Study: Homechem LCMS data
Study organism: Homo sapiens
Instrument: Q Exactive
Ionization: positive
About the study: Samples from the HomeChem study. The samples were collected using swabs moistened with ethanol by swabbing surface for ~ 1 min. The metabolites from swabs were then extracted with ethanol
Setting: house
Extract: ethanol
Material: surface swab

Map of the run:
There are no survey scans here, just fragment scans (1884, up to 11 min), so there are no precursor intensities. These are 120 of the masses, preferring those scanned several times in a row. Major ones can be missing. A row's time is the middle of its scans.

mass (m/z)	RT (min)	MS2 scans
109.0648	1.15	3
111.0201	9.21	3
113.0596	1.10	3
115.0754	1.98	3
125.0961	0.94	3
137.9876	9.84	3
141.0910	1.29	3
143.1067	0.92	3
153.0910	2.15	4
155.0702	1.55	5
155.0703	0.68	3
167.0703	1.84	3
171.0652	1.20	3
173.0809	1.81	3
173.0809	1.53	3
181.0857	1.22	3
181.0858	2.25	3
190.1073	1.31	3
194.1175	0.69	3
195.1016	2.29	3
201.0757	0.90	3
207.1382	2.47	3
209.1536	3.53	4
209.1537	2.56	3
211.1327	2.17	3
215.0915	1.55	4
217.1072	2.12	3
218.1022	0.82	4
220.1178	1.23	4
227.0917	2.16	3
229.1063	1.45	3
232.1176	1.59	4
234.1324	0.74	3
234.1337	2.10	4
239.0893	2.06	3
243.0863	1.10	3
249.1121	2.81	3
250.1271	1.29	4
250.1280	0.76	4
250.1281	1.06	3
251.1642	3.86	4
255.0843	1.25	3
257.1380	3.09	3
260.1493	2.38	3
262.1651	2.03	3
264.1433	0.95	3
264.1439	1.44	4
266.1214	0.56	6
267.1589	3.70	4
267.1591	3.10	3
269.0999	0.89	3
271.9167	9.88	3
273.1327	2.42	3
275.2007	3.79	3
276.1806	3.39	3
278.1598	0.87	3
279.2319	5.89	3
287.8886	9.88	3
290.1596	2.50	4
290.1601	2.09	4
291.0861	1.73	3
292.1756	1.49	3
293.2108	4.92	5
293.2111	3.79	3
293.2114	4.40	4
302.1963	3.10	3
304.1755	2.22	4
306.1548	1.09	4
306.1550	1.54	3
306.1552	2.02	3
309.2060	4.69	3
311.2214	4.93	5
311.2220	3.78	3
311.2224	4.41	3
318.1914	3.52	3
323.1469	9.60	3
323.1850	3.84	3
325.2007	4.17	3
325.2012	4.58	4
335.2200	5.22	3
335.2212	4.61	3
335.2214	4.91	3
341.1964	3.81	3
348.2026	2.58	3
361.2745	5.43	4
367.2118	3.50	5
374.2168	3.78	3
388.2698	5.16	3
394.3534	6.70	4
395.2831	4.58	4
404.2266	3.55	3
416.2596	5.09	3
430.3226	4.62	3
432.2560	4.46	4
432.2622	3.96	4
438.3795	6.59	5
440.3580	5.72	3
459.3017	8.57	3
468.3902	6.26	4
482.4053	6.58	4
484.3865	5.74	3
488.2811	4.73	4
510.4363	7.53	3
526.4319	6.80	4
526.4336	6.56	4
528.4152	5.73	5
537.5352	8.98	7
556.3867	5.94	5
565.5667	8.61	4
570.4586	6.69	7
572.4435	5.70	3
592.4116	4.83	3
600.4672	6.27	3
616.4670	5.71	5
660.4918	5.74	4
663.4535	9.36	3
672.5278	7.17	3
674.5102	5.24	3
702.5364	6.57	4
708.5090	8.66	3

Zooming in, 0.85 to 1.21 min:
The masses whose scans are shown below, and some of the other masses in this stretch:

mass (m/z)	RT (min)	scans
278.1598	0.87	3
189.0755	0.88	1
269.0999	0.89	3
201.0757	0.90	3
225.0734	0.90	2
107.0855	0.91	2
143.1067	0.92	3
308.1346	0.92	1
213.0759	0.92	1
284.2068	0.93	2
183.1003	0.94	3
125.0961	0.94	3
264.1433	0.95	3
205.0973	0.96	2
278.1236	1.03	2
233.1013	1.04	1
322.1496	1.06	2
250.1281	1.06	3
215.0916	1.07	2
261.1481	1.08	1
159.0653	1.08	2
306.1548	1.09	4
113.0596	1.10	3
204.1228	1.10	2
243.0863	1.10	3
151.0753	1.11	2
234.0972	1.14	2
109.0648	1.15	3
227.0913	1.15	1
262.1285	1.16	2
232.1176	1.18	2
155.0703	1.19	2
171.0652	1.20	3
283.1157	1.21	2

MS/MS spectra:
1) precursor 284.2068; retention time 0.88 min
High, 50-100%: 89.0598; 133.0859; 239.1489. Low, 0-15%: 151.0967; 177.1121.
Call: [M+NH4]+ of C12H26O6; best candidate, uncertain: 3,6,9,12,15-Pentaoxaheptadecan-1-ol, CCOCCOCCOCCOCCOCCO. Estimated probability 0.55.
Chance of each structure for C12H26O6 [M+NH4]+:
3,6,9,12,15-Pentaoxaheptadecan-1-ol, CCOCCOCCOCCOCCOCCO (55%)
other (45%)
Fragment ions:
89.0598 C4H9O2+
133.0859 C6H13O3+
151.0967 C6H15O4+ (C6H15NO2 lost)
239.1489 C10H23O6+ (C2H7N lost)

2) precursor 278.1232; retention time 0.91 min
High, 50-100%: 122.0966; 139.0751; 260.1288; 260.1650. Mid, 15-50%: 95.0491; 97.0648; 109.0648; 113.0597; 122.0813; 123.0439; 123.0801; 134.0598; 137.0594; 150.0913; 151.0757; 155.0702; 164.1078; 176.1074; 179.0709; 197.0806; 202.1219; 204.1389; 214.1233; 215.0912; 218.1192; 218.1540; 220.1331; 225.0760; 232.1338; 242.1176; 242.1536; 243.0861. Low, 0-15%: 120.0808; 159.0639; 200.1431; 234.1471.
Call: Precursor loses H2O + NH3 to 243.0861. Small ions: 155.0702 C8H11O3+, 151.0757 C9H11O2+, 122.0813 C4H12NO3+, 113.0597 C6H9O2+, 109.0648 C7H9O+, 97.0648 C6H9O+, 95.0491 C6H7O+.

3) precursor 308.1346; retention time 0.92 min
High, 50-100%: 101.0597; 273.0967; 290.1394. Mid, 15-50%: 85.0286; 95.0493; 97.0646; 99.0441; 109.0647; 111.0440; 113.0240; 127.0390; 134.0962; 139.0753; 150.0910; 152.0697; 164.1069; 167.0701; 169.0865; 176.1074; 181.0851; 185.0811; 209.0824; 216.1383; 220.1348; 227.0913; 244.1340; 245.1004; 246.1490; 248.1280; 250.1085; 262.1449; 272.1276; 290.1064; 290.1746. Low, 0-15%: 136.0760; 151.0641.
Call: Precursor loses H2O + NH3 to 273.0967. Small ions: 169.0865 C9H13O3+, 150.0910 C9H12NO+, 127.0390 C6H7O3+, 111.0440 C6H7O2+, 109.0647 C7H9O+, 101.0597 C5H9O2+, 99.0441 C5H7O2+, 97.0646 C6H9O+, 95.0493 C6H7O+, 85.0286 C4H5O2+.

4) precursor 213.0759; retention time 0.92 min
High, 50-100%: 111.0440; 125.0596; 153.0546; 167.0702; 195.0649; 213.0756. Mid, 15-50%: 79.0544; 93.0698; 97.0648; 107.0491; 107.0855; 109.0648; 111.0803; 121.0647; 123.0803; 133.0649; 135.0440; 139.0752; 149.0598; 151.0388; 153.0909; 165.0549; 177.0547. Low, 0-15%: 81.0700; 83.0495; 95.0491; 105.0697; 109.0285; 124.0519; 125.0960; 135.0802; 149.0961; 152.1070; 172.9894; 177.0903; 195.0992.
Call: C10H13O5+; most likely C10H12O5 as [M+H]+. No structure assigned. Estimated probability 0.84.
Fragment ions:
79.0544 C6H7+ (C4H6O5 lost)
81.0700 C6H9+ (C4H4O5 lost)
83.0495 C5H7O+ (C5H6O4 lost)
93.0698 C7H9+ (C3H4O5 lost)
95.0491 C6H7O+ (C4H6O4 lost)
97.0648 C6H9O+ (C4H4O4 lost)
105.0697 C8H9+ (C2H4O5 lost)
107.0491 C7H7O+ (C3H6O4 lost)
107.0855 C8H11+ (C2H2O5 lost)
109.0285 C6H5O2+ (C4H8O3 lost)
109.0648 C7H9O+ (C3H4O4 lost)
111.0440 C6H7O2+ (C4H6O3 lost)
111.0803 C7H11O+ (C3H2O4 lost)
121.0647 C8H9O+ (C2H4O4 lost)
124.0519 C7H8O2+•
125.0596 C7H9O2+ (C3H4O3 lost)
125.0960 C8H13O+ (C2O4 lost)
133.0649 C9H9O+ (CH4O4 lost)
135.0440 C8H7O2+ (C2H6O3 lost)
135.0802 C9H11O+ (CH2O4 lost)
139.0752 C8H11O2+ (C2H2O3 lost)
149.0598 C9H9O2+ (CH2O2 + H2O lost)
151.0388 C8H7O3+ (C2H6O2 lost)
153.0546 C8H9O3+ (C2H4O2 lost)
165.0549 C9H9O3+ (CH4O2 lost)
167.0702 C9H11O3+ (CH2O2 lost)
177.0547 C10H9O3+ (2 H2O lost)
195.0649 C10H11O4+ (H2O lost)
213.0756 C10H13O5+ precursor

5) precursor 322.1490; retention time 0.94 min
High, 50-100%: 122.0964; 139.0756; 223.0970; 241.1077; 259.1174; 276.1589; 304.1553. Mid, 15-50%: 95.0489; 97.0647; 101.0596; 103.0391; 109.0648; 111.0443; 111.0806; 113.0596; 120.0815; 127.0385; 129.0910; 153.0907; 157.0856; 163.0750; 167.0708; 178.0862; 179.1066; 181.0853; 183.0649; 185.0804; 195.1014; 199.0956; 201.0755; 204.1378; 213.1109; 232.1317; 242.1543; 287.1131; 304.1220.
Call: Small ions: 167.0708 C9H11O3+, 157.0856 C8H13O3+, 139.0756 C8H11O2+, 129.0910 C7H13O2+, 122.0964 C8H12N+, 113.0596 C6H9O2+, 111.0806 C7H11O+, 111.0443 C6H7O2+, 109.0648 C7H9O+, 103.0391 C4H7O3+, 101.0596 C5H9O2+, 97.0647 C6H9O+, 95.0489 C6H7O+.

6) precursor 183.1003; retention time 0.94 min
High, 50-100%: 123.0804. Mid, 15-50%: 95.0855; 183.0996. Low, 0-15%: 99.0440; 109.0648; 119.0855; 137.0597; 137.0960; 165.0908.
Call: Small ions: 137.0960 C9H13O+, 119.0855 C9H11+, 99.0440 C5H7O2+, 95.0855 C7H11+.

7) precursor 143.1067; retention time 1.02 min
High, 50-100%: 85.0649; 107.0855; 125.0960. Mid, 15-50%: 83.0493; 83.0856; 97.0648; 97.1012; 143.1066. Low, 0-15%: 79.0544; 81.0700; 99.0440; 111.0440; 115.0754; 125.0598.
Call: C8H15O2+; most likely C8H14O2 as [M+H]+. No structure assigned. Estimated probability 0.80.
Fragment ions:
79.0544 C6H7+
81.0700 C6H9+ (C2H6O2 lost)
83.0493 C5H7O+ (C3H8O lost)
83.0856 C6H11+ (C2H4O2 lost)
85.0649 C5H9O+ (C3H6O lost)
97.0648 C6H9O+ (C2H6O lost)
97.1012 C7H13+ (CH2O2 lost)
99.0440 C5H7O2+ (C3H8 lost)
107.0855 C8H11+ (2 H2O lost)
115.0754 C6H11O2+ (C2H4 lost)
125.0960 C8H13O+ (H2O lost)
143.1066 C8H15O2+ precursor

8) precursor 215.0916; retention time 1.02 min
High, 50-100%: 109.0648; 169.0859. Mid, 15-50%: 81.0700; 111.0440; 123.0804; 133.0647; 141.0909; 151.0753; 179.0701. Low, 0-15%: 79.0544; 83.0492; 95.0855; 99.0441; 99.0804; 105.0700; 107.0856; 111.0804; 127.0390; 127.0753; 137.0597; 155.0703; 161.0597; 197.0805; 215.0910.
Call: Composition C10H15O5+; not identified further. Estimated probability 0.99.
Fragment ions:
79.0544 C6H7+ (C4H8O5 lost)
81.0700 C6H9+ (C4H6O5 lost)
83.0492 C5H7O+ (C5H8O4 lost)
95.0855 C7H11+ (C3H4O5 lost)
99.0441 C5H7O2+ (C5H8O3 lost)
99.0804 C6H11O+ (C4H4O4 lost)
105.0700 C8H9+ (C2H6O5 lost)
107.0856 C8H11+ (C2H4O5 lost)
109.0648 C7H9O+ (C3H6O4 lost)
111.0440 C6H7O2+ (C4H8O3 lost)
111.0804 C7H11O+ (C3H4O4 lost)
127.0390 C6H7O3+ (C4H8O2 lost)
127.0753 C7H11O2+ (C3H4O3 lost)
133.0647 C9H9O+
137.0597 C8H9O2+ (C2H6O3 lost)
141.0909 C8H13O2+ (C2H2O3 lost)
151.0753 C9H11O2+ (CH2O2 + H2O lost)
155.0703 C8H11O3+ (C2H4O2 lost)
161.0597 C10H9O2+ (3 H2O lost)
169.0859 C9H13O3+ (CH2O2 lost)
179.0701 C10H11O3+ (2 H2O lost)
197.0805 C10H13O4+ (H2O lost)
215.0910 C10H15O5+ precursor

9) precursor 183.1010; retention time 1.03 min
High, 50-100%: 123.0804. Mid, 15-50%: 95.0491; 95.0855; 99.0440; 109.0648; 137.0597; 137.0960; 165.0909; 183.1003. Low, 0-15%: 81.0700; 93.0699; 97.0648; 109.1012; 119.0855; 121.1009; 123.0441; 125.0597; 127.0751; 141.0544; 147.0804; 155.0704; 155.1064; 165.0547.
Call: Composition C10H15O3+; not identified further. Estimated probability 1.00.
Fragment ions:
81.0700 C6H9+ (C4H6O3 lost)
93.0699 C7H9+ (C3H6O3 lost)
95.0491 C6H7O+ (C4H8O2 lost)
95.0855 C7H11+ (C3H4O3 lost)
97.0648 C6H9O+ (C4H6O2 lost)
99.0440 C5H7O2+ (C5H8O lost)
109.0648 C7H9O+ (C3H6O2 lost)
109.1012 C8H13+ (C2H2O3 lost)
119.0855 C9H11+ (CH2O2 + H2O lost)
123.0441 C7H7O2+ (C3H8O lost)
125.0597 C7H9O2+ (C3H6O lost)
127.0751 C7H11O2+ (C3H4O lost)
137.0597 C8H9O2+ (C2H6O lost)
137.0960 C9H13O+ (CH2O2 lost)
141.0544 C7H9O3+ (C3H6 lost)
147.0804 C10H11O+ (2 H2O lost)
155.0704 C8H11O3+ (C2H4 lost)
155.1064 C9H15O2+ (CO lost)
165.0909 C10H13O2+ (H2O lost)
183.1003 C10H15O3+ precursor

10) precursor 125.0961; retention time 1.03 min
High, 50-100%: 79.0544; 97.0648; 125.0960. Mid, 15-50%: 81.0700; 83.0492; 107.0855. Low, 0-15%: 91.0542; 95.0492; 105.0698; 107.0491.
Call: Appears at about the same time as scan 7, and the two masses fit one molecule, C8H14O2, as [M+H]+ there and [M+H-H2O]+ here. That would make the ion C8H13O+.
Fragment ions:
79.0544 C6H7+ (C2H6O lost)
81.0700 C6H9+ (C2H4O lost)
83.0492 C5H7O+ (C3H6 lost)
91.0542 C7H7+
95.0492 C6H7O+ (C2H6 lost)
97.0648 C6H9O+ (C2H4 lost)
107.0855 C8H11+ (H2O lost)
125.0960 C8H13O+ precursor

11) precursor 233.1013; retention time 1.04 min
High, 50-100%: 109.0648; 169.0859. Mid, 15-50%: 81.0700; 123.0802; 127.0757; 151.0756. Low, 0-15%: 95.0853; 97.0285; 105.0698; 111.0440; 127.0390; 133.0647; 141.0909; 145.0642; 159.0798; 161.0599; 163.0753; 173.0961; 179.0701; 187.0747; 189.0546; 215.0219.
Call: Ion formula probably C10H17O6+. Another ion of the same compound would help confirm this. Estimated probability 0.81.
Fragment ions:
81.0700 C6H9+ (C4H8O6 lost)
95.0853 C7H11+ (C3H6O6 lost)
97.0285 C5H5O2+ (C5H12O4 lost)
105.0698 C8H9+
109.0648 C7H9O+ (C3H8O5 lost)
111.0440 C6H7O2+ (C4H10O4 lost)
127.0390 C6H7O3+ (C4H10O3 lost)
127.0757 C7H11O2+ (C3H6O4 lost)
133.0647 C9H9O+
141.0909 C8H13O2+ (C2H4O4 lost)
151.0756 C9H11O2+
161.0599 C10H9O2+
169.0859 C9H13O3+ (CH2O2 + H2O lost)
179.0701 C10H11O3+ (3 H2O lost)

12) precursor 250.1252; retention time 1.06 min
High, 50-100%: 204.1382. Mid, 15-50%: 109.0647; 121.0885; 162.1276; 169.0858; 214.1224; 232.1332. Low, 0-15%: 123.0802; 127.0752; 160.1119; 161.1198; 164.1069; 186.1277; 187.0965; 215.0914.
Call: Small ions: 162.1276 C11H16N+, 160.1119 C11H14N+, 109.0647 C7H9O+.

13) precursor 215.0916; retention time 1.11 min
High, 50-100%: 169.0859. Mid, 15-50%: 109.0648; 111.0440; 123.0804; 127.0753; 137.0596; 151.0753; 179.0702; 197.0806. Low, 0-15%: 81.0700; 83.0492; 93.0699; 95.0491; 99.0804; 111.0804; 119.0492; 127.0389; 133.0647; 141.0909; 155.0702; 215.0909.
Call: Composition C10H15O5+; not identified further. Estimated probability 1.00.
Fragment ions:
81.0700 C6H9+ (C4H6O5 lost)
83.0492 C5H7O+ (C5H8O4 lost)
93.0699 C7H9+ (C3H6O5 lost)
95.0491 C6H7O+ (C4H8O4 lost)
99.0804 C6H11O+ (C4H4O4 lost)
109.0648 C7H9O+ (C3H6O4 lost)
111.0440 C6H7O2+ (C4H8O3 lost)
111.0804 C7H11O+ (C3H4O4 lost)
119.0492 C8H7O+
127.0389 C6H7O3+ (C4H8O2 lost)
127.0753 C7H11O2+ (C3H4O3 lost)
133.0647 C9H9O+
137.0596 C8H9O2+ (C2H6O3 lost)
141.0909 C8H13O2+ (C2H2O3 lost)
151.0753 C9H11O2+ (CH2O2 + H2O lost)
155.0702 C8H11O3+ (C2H4O2 lost)
169.0859 C9H13O3+ (CH2O2 lost)
179.0702 C10H11O3+ (2 H2O lost)
197.0806 C10H13O4+ (H2O lost)
215.0909 C10H15O5+ precursor

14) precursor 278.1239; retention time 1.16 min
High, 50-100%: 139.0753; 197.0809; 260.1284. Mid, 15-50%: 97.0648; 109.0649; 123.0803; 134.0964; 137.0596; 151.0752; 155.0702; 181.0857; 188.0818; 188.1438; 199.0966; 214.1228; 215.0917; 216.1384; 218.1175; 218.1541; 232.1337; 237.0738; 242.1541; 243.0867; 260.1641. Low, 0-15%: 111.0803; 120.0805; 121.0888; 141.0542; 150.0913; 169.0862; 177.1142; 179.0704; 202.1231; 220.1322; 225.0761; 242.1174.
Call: C11H20NO7+; most likely C11H16O7 as [M+NH4]+. No structure assigned. Estimated probability 0.96.
Fragment ions:
97.0648 C6H9O+ (C5H11NO6 lost)
109.0649 C7H9O+ (C4H11NO6 lost)
111.0803 C7H11O+ (C4H9NO6 lost)
137.0596 C8H9O2+
139.0753 C8H11O2+ (C3H9NO5 lost)
141.0542 C7H9O3+ (C4H11NO4 lost)
150.0913 C9H12NO+
151.0752 C9H11O2+
155.0702 C8H11O3+ (C3H9NO4 lost)
169.0862 C9H13O3+ (C2H7NO4 lost)
179.0704 C10H11O3+
181.0857 C10H13O3+
197.0809 C10H13O4+
199.0966 C10H15O4+ (CH5NO3 lost)
215.0917 C10H15O5+ (CH5NO2 lost)
225.0761 C11H13O5+ (2 H2O + NH3 lost)
243.0867 C11H15O6+ (H2O + NH3 lost)

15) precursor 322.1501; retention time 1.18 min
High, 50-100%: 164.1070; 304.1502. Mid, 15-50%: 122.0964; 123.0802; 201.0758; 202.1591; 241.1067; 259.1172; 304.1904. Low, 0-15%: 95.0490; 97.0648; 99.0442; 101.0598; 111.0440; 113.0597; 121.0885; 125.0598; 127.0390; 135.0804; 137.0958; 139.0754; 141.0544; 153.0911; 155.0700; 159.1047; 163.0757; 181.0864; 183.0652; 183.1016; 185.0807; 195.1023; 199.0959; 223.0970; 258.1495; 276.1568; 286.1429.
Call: Small ions: 155.0700 C8H11O3+, 153.0911 C9H13O2+, 141.0544 C7H9O3+, 127.0390 C6H7O3+, 125.0598 C7H9O2+, 122.0964 C8H12N+, 113.0597 C6H9O2+, 111.0440 C6H7O2+, 101.0598 C5H9O2+, 99.0442 C5H7O2+, 97.0648 C6H9O+, 95.0490 C6H7O+.

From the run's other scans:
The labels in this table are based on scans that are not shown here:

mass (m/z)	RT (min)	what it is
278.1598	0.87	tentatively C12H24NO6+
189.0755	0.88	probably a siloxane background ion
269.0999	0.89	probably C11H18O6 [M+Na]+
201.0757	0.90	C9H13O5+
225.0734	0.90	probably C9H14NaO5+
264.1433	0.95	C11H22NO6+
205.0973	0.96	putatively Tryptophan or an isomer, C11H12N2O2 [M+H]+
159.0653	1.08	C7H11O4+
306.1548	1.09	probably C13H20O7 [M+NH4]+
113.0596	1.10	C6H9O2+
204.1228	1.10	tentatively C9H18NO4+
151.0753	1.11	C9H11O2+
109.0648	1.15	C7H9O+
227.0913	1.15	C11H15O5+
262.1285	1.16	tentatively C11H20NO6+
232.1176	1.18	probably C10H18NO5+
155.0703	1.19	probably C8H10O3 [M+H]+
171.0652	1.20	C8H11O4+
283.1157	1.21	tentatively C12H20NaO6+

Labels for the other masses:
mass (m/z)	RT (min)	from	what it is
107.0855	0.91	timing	probably [M+H-2H2O]+ of the molecule that gives 143.1067 (C8H14O2)
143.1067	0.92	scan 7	probably C8H14O2 [M+H]+
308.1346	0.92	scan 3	unassigned
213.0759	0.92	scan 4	probably C10H12O5 [M+H]+
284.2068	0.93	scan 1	tentatively 3,6,9,12,15-Pentaoxaheptadecan-1-ol, C12H26O6 [M+NH4]+, usually a lab contaminant
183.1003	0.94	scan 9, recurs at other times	C10H15O3+ (perhaps background, or a peak's tail)
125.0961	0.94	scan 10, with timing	probably [M+H-H2O]+ of the molecule that gives 143.1067 (C8H14O2)
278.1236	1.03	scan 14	probably C11H16O7 [M+NH4]+
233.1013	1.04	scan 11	tentatively C10H17O6+
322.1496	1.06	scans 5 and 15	unassigned
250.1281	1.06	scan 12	unassigned
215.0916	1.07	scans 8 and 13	C10H15O5+
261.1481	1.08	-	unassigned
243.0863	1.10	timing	probably [M+H-H2O]+ of the molecule that gives 278.1236 (C11H16O7)
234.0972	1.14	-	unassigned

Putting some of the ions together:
- At 0.92 min, 3 masses probably come from one molecule, C8H14O2: 143.1067 [M+H]+, 125.0961 [M+H-H2O]+ and 107.0855 [M+H-2H2O]+.
- At 1.03 min, 2 masses probably come from one molecule, C11H16O7: 278.1236 [M+NH4]+ and 243.0863 [M+H-H2O]+.